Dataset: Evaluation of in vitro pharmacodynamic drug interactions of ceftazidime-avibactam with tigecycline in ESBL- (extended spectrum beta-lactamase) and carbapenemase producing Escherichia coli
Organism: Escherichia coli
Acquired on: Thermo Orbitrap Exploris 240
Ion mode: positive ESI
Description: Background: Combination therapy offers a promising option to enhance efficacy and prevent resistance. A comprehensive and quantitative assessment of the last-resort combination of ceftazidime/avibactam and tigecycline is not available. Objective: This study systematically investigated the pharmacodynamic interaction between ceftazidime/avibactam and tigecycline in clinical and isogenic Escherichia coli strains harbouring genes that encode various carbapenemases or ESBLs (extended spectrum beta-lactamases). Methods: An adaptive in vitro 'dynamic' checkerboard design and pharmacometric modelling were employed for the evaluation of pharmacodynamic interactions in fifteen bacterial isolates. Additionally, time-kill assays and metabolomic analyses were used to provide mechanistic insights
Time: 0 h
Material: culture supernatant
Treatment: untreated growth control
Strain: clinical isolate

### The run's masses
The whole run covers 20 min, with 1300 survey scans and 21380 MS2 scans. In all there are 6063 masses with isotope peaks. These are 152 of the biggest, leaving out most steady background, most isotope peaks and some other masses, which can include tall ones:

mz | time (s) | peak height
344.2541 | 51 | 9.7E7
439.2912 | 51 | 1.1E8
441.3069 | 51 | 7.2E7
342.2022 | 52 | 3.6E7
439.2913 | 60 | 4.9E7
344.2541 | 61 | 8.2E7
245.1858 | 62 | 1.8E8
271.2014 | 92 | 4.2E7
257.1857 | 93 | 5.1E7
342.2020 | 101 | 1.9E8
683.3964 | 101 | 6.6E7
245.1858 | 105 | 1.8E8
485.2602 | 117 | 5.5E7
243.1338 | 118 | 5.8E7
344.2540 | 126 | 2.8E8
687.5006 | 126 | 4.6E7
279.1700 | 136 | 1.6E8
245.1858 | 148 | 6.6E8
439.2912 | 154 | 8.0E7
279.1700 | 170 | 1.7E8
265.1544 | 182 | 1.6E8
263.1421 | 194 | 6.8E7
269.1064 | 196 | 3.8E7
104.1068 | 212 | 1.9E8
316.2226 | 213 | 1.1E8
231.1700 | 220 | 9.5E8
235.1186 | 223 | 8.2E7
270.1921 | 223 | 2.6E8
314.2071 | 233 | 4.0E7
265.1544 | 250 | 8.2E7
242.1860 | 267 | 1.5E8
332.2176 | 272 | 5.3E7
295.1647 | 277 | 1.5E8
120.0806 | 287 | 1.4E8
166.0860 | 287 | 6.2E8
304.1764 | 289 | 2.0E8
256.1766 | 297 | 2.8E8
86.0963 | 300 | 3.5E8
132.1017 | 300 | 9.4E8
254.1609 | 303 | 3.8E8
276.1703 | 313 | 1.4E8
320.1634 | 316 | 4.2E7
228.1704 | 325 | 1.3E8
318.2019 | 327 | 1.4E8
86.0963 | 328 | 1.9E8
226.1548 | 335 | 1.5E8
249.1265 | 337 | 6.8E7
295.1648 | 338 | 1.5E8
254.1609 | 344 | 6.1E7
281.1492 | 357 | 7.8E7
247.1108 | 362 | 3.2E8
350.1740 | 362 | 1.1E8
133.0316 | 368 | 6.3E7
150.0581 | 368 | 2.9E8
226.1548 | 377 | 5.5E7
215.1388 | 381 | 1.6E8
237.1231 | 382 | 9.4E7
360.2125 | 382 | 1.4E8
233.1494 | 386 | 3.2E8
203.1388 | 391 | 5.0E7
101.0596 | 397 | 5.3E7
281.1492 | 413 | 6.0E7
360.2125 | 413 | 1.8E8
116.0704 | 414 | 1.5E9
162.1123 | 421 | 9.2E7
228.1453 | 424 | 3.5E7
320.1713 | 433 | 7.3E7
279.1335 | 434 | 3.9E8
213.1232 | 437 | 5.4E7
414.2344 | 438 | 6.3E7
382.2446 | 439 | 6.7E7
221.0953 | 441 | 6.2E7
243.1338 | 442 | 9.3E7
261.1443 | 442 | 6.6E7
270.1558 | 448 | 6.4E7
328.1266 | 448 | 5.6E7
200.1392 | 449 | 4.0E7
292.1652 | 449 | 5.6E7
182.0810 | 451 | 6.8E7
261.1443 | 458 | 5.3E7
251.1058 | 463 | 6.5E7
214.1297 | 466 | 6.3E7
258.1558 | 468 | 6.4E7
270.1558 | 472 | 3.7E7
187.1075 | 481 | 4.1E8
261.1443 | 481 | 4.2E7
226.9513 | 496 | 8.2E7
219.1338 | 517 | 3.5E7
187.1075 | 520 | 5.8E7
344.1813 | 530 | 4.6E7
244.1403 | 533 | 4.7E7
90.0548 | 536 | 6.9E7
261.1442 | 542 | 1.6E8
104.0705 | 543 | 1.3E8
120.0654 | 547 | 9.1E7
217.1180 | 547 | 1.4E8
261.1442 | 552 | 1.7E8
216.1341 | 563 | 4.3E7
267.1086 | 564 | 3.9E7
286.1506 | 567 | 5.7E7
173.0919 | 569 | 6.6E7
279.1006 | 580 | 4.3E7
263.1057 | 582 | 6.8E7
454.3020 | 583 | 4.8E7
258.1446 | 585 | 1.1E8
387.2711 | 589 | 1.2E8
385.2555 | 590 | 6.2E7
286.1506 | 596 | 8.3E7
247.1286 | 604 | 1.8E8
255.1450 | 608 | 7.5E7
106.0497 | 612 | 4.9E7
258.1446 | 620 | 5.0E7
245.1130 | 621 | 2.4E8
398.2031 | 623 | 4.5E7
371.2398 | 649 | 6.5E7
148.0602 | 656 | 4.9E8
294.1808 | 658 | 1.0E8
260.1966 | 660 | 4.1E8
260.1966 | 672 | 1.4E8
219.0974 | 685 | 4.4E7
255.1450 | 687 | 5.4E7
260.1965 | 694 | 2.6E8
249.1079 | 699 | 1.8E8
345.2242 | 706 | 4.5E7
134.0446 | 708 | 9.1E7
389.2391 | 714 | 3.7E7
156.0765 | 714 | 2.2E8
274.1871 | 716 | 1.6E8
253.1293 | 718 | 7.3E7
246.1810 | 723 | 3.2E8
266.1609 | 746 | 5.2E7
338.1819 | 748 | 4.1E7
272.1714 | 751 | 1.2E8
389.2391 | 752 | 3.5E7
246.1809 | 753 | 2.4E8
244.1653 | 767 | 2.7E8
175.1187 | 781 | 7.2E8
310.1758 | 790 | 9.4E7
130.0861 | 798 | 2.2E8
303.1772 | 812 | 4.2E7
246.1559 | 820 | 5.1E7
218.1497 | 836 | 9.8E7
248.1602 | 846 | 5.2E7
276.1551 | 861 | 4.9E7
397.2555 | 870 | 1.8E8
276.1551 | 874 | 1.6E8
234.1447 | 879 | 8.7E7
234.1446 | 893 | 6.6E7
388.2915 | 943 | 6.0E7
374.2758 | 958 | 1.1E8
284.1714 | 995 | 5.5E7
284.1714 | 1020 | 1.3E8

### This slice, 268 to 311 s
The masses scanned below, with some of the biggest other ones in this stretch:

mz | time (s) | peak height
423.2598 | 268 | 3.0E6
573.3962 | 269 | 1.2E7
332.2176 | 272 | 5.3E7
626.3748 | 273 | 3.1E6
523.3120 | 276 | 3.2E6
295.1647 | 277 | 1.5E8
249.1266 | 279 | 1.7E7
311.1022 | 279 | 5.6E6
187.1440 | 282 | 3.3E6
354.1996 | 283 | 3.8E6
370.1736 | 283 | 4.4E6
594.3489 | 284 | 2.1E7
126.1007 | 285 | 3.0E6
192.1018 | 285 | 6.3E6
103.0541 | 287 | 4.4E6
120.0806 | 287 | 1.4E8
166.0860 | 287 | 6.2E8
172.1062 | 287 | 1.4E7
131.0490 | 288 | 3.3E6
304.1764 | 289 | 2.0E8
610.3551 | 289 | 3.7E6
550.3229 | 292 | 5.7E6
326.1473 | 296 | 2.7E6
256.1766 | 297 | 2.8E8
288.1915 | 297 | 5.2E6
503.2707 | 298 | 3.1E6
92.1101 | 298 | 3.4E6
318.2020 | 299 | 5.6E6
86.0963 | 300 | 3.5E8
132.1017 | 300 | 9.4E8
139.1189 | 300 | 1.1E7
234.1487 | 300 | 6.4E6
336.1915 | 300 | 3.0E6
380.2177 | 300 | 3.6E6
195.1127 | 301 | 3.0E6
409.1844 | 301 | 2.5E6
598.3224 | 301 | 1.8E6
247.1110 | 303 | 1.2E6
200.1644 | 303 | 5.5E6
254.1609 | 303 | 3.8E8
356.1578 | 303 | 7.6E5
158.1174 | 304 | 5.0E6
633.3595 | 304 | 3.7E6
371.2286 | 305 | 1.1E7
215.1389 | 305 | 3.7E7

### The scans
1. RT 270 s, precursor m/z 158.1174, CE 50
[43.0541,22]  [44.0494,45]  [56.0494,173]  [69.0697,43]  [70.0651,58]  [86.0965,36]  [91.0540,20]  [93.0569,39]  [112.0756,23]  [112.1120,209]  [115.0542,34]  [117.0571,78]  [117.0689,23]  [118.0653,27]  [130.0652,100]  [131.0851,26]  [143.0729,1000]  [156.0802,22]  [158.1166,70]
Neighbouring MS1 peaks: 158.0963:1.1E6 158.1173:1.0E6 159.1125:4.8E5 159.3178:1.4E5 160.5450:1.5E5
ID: The ion is C8H16NO2+. This scan alone may not settle the call. The spectrum may be mixed.

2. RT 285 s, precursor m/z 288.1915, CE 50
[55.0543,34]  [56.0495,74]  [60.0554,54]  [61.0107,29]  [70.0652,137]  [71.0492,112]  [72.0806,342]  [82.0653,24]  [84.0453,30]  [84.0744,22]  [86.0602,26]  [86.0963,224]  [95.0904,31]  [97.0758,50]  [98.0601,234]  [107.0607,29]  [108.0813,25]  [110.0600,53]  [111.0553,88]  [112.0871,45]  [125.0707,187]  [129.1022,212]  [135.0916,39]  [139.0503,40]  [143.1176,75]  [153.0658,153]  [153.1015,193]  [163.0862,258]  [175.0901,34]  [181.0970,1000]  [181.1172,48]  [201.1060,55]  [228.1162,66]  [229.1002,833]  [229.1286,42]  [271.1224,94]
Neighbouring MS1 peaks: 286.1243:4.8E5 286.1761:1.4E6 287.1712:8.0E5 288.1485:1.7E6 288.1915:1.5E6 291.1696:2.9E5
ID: The ion is C13H26N3O4+. This scan alone may not settle the call. The spectrum may be mixed.

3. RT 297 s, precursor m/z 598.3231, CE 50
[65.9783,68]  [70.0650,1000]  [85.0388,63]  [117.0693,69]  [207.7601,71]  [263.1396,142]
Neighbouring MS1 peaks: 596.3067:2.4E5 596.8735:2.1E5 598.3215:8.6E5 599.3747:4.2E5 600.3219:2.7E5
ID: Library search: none. No confident formula. Low-mass fragments fit 117.0693 C9H9+, 70.0650 C4H8N+. Commonly read as 70.0650 (proline immonium), though other structures fit.

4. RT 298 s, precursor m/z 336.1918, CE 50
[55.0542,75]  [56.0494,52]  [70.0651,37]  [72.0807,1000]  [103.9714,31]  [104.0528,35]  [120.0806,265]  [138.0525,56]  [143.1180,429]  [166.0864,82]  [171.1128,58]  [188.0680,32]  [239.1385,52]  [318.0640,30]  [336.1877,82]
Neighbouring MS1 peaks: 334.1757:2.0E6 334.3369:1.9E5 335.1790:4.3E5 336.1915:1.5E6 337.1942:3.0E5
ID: C17H26N3O4+; most likely C17H25N3O4 as [M+H]+. No structure assigned. Confidence 0.99.
Peak formulas, by exact mass: m/z 55.0542 C4H7+; m/z 56.0494 C3H6N+; m/z 72.0807 C4H10N+; m/z 120.0806 C8H10N+; m/z 143.1180 C7H15N2O+; m/z 166.0864 C9H12NO2+; m/z 171.1128 C8H15N2O2+; m/z 239.1385 C12H19N2O3+ (loss of C5H7NO); m/z 336.1877 C17H26N3O4+ (precursor)
Candidates for C17H25N3O4 [M+H]+, with the chance of each: Ala-Val-Phe, CC(N)C(=O)NC(C(=O)NC(Cc1ccccc1)C(=O)O)C(C)C: 24%; Val-Ala-Phe, CC(NC(=O)C(N)C(C)C)C(=O)NC(Cc1ccccc1)C(=O)O: 22%; not listed: 54%

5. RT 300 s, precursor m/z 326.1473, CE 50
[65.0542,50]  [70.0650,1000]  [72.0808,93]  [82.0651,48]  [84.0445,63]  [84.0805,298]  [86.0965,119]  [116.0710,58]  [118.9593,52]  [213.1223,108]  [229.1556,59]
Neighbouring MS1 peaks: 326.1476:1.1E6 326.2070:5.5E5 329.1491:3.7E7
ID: C13H25KN3O4+; most likely C13H25N3O4 as [M+K]+. No structure assigned. Another ion of the same compound would help confirm this. Confidence 0.75.
Peak formulas, by exact mass: m/z 70.0650 C4H8N+; m/z 72.0808 C4H10N+; m/z 82.0651 C5H8N+; m/z 84.0445 C4H6NO+; m/z 84.0805 C5H10N+; m/z 86.0965 C5H12N+; m/z 116.0710 C5H10NO2+; m/z 213.1223 C10H17N2O3+

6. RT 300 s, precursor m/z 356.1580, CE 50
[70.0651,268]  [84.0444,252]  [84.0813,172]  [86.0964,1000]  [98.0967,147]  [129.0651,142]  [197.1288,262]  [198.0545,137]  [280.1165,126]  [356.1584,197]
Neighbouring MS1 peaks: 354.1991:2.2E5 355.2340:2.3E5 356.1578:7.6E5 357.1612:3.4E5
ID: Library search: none. No confident formula. Low-mass fragments fit 98.0967 C6H12N+, 86.0964 C5H12N+, 84.0444 C4H6NO+, 70.0651 C4H8N+. Commonly read as 86.0964 (leucine or isoleucine immonium), 84.0444 (glutamate or glutamine fragment), 70.0651 (proline immonium), though other structures fit.

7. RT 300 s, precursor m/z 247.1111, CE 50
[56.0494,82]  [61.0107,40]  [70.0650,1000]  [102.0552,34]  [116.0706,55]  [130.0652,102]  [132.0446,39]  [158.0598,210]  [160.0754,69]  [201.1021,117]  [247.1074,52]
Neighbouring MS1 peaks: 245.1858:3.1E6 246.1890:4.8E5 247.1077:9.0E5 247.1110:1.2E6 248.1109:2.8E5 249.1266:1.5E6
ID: Likely Methionylproline, CSCCC(N)C(=O)N1CCCC1C(=O)O or a close isomer (C10H18N2O3S, [M+H]+). Confidence 0.71. Likely class: Carboxylic acids and derivatives.
Peak formulas, by exact mass: m/z 56.0494 C3H6N+; m/z 70.0650 C4H8N+; m/z 116.0706 C5H10NO2+; m/z 130.0652 C9H8N+; m/z 160.0754 C10H10NO+

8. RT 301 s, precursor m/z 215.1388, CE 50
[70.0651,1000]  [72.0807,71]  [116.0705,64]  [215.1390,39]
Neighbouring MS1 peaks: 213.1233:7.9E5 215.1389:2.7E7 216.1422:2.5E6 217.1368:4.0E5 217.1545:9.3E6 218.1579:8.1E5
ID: Likely H-Pro-Val-OH, CC(C)C(NC(=O)C1CCCN1)C(=O)O or a close isomer (C10H18N2O3, [M+H]+). Confidence 0.78. Likely class: Carboxylic acids and derivatives.
Peak formulas, by exact mass: m/z 70.0651 C4H8N+; m/z 72.0807 C4H10N+; m/z 116.0705 C5H10NO2+ (loss of C5H9NO); m/z 215.1390 C10H19N2O3+ (precursor)

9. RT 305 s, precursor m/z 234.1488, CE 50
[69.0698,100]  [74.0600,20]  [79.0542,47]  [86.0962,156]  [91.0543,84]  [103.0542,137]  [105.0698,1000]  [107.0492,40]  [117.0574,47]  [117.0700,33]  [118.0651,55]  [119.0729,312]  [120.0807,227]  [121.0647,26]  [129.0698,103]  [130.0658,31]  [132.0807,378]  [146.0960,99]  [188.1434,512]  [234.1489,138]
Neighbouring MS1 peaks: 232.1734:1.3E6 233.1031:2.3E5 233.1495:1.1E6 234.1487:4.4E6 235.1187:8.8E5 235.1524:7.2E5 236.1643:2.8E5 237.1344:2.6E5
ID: The ion is C14H20NO2+. Confidence 1.00.
Peak formulas, by exact mass: m/z 69.0698 C5H9+; m/z 79.0542 C6H7+; m/z 86.0962 C5H12N+; m/z 91.0543 C7H7+; m/z 103.0542 C8H7+; m/z 105.0698 C8H9+; m/z 107.0492 C7H7O+; m/z 118.0651 C8H8N+; m/z 119.0729 C8H9N+•; m/z 120.0807 C8H10N+; m/z 129.0698 C10H9+; m/z 132.0807 C9H10N+; m/z 146.0960 C10H12N+ (loss of C4H8O2); m/z 188.1434 C13H18N+ (loss of CH2O2); m/z 234.1489 C14H20NO2+ (precursor)

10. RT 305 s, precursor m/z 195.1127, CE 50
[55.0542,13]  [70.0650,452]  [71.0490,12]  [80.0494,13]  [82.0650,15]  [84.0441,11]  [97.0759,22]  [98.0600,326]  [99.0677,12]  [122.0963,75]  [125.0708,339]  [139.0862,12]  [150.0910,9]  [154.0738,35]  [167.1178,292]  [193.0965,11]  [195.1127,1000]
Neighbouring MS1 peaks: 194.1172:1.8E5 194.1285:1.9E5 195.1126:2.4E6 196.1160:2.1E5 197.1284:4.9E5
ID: The ion is C10H15N2O2+. Confidence 1.00.
Peak formulas, by exact mass: m/z 70.0650 C4H8N+; m/z 97.0759 C5H9N2+ (loss of C5H6O2); m/z 98.0600 C5H8NO+ (loss of C5H7NO); m/z 122.0963 C8H12N+ (loss of C2H3NO2); m/z 125.0708 C6H9N2O+ (loss of C4H6O); m/z 167.1178 C9H15N2O+ (loss of CO); m/z 195.1127 C10H15N2O2+ (precursor)

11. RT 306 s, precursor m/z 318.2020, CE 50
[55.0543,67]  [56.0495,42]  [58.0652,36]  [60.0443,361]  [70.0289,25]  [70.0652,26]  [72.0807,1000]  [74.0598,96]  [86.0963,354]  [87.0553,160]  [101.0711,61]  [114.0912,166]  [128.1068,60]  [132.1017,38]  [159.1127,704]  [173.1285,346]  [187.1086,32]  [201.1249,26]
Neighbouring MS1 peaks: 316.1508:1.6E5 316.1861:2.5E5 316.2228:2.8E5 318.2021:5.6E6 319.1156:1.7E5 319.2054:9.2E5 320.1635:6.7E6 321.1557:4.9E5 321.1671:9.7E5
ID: C14H28N3O5+; most likely C14H27N3O5 as [M+H]+. No structure assigned. Confidence 1.00.
Peak formulas, by exact mass: m/z 55.0543 C4H7+; m/z 56.0495 C3H6N+; m/z 60.0443 C2H6NO+; m/z 72.0807 C4H10N+; m/z 74.0598 C3H8NO+; m/z 86.0963 C5H12N+; m/z 87.0553 C3H7N2O+; m/z 101.0711 C4H9N2O+; m/z 114.0912 C6H12NO+; m/z 128.1068 C7H14NO+; m/z 159.1127 C7H15N2O2+; m/z 173.1285 C8H17N2O2+
Candidates for C14H27N3O5 [M+H]+, with the chance of each: Ser-Val-Leu, CC(C)CC(NC(=O)C(NC(=O)C(N)CO)C(C)C)C(=O)O: 12%; Ser-Leu-Val, CC(C)CC(NC(=O)C(N)CO)C(=O)NC(C(=O)O)C(C)C: 6%; Ser-Val-Ile, CCC(C)C(NC(=O)C(NC(=O)C(N)CO)C(C)C)C(=O)O: 4%; not listed: 78%

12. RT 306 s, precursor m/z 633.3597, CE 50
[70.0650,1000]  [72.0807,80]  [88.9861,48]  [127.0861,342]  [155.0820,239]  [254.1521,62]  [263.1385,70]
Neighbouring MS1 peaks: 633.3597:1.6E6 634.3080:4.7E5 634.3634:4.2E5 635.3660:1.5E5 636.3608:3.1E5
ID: The ion is C31H49N6O8+. Confidence 0.91. Likely class: Polypeptides.
Peak formulas, by exact mass: m/z 70.0650 C4H8N+; m/z 72.0807 C4H10N+; m/z 88.9861 C2HO4+; m/z 127.0861 C6H11N2O+; m/z 155.0820 C7H11N2O2+; m/z 263.1385 C14H19N2O3+

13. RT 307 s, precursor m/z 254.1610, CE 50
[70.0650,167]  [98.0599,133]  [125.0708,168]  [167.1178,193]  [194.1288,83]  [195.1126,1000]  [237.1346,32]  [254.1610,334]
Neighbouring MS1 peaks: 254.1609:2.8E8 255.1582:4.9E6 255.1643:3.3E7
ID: The ion is C11H20N5O2+. Confidence 1.00. Likely class: Carboxylic acids and derivatives.
Peak formulas, by exact mass: m/z 70.0650 C4H8N+; m/z 98.0599 C5H8NO+; m/z 125.0708 C6H9N2O+; m/z 167.1178 C9H15N2O+ (loss of C2H5N3O); m/z 194.1288 C10H16N3O+ (loss of CH4N2O); m/z 195.1126 C10H15N2O2+ (loss of CH5N3); m/z 254.1610 C11H20N5O2+ (precursor)

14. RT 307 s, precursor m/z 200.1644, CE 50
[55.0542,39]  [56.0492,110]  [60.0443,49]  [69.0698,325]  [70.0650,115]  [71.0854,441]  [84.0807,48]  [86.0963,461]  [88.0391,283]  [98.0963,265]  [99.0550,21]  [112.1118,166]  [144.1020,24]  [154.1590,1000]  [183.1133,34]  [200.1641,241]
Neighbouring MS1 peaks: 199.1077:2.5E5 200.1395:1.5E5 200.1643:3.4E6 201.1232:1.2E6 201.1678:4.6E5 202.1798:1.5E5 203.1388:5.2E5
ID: C11H22NO2+; most likely C11H21NO2 as [M+H]+. No structure assigned. Confidence 0.75.
Peak formulas, by exact mass: m/z 56.0492 C3H6N+; m/z 60.0443 C2H6NO+; m/z 69.0698 C5H9+; m/z 70.0650 C4H8N+; m/z 71.0854 C5H11+; m/z 84.0807 C5H10N+; m/z 86.0963 C5H12N+; m/z 88.0391 C3H6NO2+; m/z 98.0963 C6H12N+; m/z 112.1118 C7H14N+ (loss of C4H8O2); m/z 154.1590 C10H20N+ (loss of CH2O2); m/z 200.1641 C11H22NO2+ (precursor)

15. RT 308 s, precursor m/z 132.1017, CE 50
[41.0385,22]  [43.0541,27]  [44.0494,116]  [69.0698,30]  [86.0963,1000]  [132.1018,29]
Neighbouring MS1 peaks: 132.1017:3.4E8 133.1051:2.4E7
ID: C6H13NO2, [M+H]+: Leucine or an isomer (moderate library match). CC(C)CC(N)C(=O)O Could also be Norleucine (CCCCC(N)C(=O)O). Compound class: Carboxylic acids and derivatives.
Peak formulas, by exact mass: m/z 41.0385 C3H5+ (loss of C3H9NO2); m/z 43.0541 C3H7+ (loss of C3H7NO2); m/z 44.0494 C2H6N+ (loss of C4H8O2); m/z 69.0698 C5H9+ (loss of CH5NO2); m/z 86.0963 C5H12N+ (loss of CH2O2); m/z 132.1018 C6H14NO2+ (precursor)

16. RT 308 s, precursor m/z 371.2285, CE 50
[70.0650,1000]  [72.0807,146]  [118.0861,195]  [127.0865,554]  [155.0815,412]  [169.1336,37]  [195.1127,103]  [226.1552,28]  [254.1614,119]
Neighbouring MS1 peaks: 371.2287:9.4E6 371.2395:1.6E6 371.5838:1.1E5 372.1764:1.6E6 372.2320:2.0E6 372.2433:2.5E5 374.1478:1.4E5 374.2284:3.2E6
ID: C17H31N4O5+; most likely C17H30N4O5 as [M+H]+. No structure assigned. Confidence 0.99. Likely class: Polypeptides.
Peak formulas, by exact mass: m/z 70.0650 C4H8N+; m/z 72.0807 C4H10N+; m/z 118.0861 C5H12NO2+; m/z 127.0865 C6H11N2O+; m/z 155.0815 C7H11N2O2+; m/z 195.1127 C10H15N2O2+; m/z 254.1614 C13H22N2O3+•
Candidates for C17H30N4O5 [M+H]+, with the chance of each: CC(C)C(NC(=O)C(NC(=O)C1CCCN1C(=O)CN)C(C)C)C(=O)O (in silico): 22%; not listed: 78%

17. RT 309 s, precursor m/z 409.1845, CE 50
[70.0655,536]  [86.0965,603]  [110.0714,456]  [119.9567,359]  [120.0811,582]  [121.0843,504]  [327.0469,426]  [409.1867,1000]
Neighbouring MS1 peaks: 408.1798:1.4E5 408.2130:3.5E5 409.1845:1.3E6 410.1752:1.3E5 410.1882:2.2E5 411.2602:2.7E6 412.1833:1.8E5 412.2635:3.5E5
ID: Elutes with scan 16, and the two masses fit one molecule, C17H30N4O5, as [M+H]+ there and [M+K]+ here. That would make the ion C17H30KN4O5+.
Peak formulas, by exact mass: m/z 70.0655 C4H8N+; m/z 86.0965 C5H12N+; m/z 110.0714 C5H8N3+; m/z 120.0811 C8H10N+; m/z 409.1867 C17H30KN4O5+ (precursor)

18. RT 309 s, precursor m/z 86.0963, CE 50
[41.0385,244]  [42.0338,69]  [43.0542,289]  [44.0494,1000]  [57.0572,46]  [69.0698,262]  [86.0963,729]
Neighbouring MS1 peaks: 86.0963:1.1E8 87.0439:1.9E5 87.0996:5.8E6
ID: Elutes with scan 15, which has this ion among its fragments, so it may be a piece broken off in the ion source. Without that clue: The ion is C5H12N+. Possibly formed in the source. Confidence 1.00.
Peak formulas, by exact mass: m/z 41.0385 C3H5+ (loss of C2H7N); m/z 42.0338 C2H4N+ (loss of C3H8); m/z 43.0542 C3H7+ (loss of C2H5N); m/z 44.0494 C2H6N+ (loss of C3H6); m/z 69.0698 C5H9+ (loss of NH3); m/z 86.0963 C5H12N+ (precursor)

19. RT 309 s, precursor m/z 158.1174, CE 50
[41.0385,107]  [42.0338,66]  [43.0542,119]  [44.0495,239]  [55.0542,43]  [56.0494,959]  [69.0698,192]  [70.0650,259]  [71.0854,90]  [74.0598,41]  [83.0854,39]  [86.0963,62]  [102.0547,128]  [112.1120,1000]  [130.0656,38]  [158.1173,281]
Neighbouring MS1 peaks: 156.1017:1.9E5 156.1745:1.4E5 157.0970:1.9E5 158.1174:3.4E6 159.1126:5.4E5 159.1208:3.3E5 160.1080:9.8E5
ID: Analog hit: Azepane-2-carboxylic acid | O=C(O)C1CCCCCN1 | [M+H]+ | delta +14.0157 | +CH2. So [M+H]+ of C8H15NO2. Most simply one more CH2 (methylated form or homolog), position undetermined. Treat the relationship as a lead only.
Peak formulas, by exact mass: m/z 41.0385 C3H5+; m/z 42.0338 C2H4N+; m/z 44.0495 C2H6N+; m/z 55.0542 C4H7+; m/z 56.0494 C3H6N+; m/z 69.0698 C5H9+ (loss of C3H7NO2); m/z 70.0650 C4H8N+ (loss of C4H8O2); m/z 83.0854 C6H11+ (loss of C2H5NO2); m/z 112.1120 C7H14N+ (loss of CH2O2); m/z 158.1173 C8H16NO2+ (precursor)

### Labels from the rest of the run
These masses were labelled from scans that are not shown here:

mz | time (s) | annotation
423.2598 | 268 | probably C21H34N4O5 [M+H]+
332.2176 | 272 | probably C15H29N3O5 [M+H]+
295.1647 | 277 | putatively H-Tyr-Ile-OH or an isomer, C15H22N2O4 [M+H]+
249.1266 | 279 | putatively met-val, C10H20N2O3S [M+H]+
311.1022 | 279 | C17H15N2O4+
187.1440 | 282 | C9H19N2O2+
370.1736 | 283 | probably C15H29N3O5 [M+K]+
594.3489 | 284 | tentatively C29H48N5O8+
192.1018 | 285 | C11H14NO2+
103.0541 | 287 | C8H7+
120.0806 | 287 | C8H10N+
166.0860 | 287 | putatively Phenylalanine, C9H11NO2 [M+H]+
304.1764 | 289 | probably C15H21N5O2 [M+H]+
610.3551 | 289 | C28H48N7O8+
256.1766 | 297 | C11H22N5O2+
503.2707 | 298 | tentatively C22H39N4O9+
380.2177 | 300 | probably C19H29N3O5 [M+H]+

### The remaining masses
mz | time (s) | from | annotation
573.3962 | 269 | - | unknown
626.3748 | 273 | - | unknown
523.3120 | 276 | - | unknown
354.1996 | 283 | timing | probably [M+Na]+ of the molecule that gives 370.1736 (C15H29N3O5)
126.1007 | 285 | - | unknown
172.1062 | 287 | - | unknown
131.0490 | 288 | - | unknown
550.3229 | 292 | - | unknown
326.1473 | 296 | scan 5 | probably C13H25N3O4 [M+K]+
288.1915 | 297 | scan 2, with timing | probably [M+H]+ of the molecule that gives 326.1473 (C13H25N3O4)
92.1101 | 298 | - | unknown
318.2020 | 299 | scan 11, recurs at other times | probably C14H27N3O5 [M+H]+ (perhaps background, or a peak's tail)
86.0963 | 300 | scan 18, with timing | C5H12N+, probably an in-source fragment of the molecule that gives 132.1017 (tentatively Leucine or an isomer)
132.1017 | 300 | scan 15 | tentatively Leucine or an isomer, C6H13NO2 [M+H]+
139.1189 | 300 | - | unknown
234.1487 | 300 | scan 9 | C14H20NO2+
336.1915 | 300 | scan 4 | probably C17H25N3O4 [M+H]+
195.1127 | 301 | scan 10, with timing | C10H15N2O2+, probably an in-source fragment of the molecule that gives 371.2286 (C17H30N4O5)
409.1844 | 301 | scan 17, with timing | probably [M+K]+ of the molecule that gives 371.2286 (C17H30N4O5)
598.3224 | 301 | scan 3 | unknown
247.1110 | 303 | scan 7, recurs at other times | likely Methionylproline or an isomer, C10H18N2O3S [M+H]+ (perhaps background, or a peak's tail)
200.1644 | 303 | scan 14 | probably C11H21NO2 [M+H]+
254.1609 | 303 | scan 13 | C11H20N5O2+
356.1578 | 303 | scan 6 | unknown
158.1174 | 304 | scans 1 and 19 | probably C8H15NO2 [M+H]+
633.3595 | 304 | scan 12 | C31H49N6O8+
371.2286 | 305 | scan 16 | probably C17H30N4O5 [M+H]+
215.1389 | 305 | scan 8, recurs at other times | likely H-Pro-Val-OH or an isomer, C10H18N2O3 [M+H]+ (perhaps background, or a peak's tail)

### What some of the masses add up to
- At 283 s, 2 masses probably come from one molecule, C15H29N3O5: 370.1736 [M+K]+ and 354.1996 [M+Na]+.
- At 296 s, 2 masses probably come from one molecule, C13H25N3O4: 326.1473 [M+K]+ and 288.1915 [M+H]+.
- At 300 s, 2 masses probably come from one molecule, tentatively Leucine or an isomer (C6H13NO2): 132.1017 [M+H]+ and 86.0963 fragment.
- At 305 s, 3 masses probably come from one molecule, C17H30N4O5: 371.2286 [M+H]+, 409.1844 [M+K]+ and 195.1127 fragment.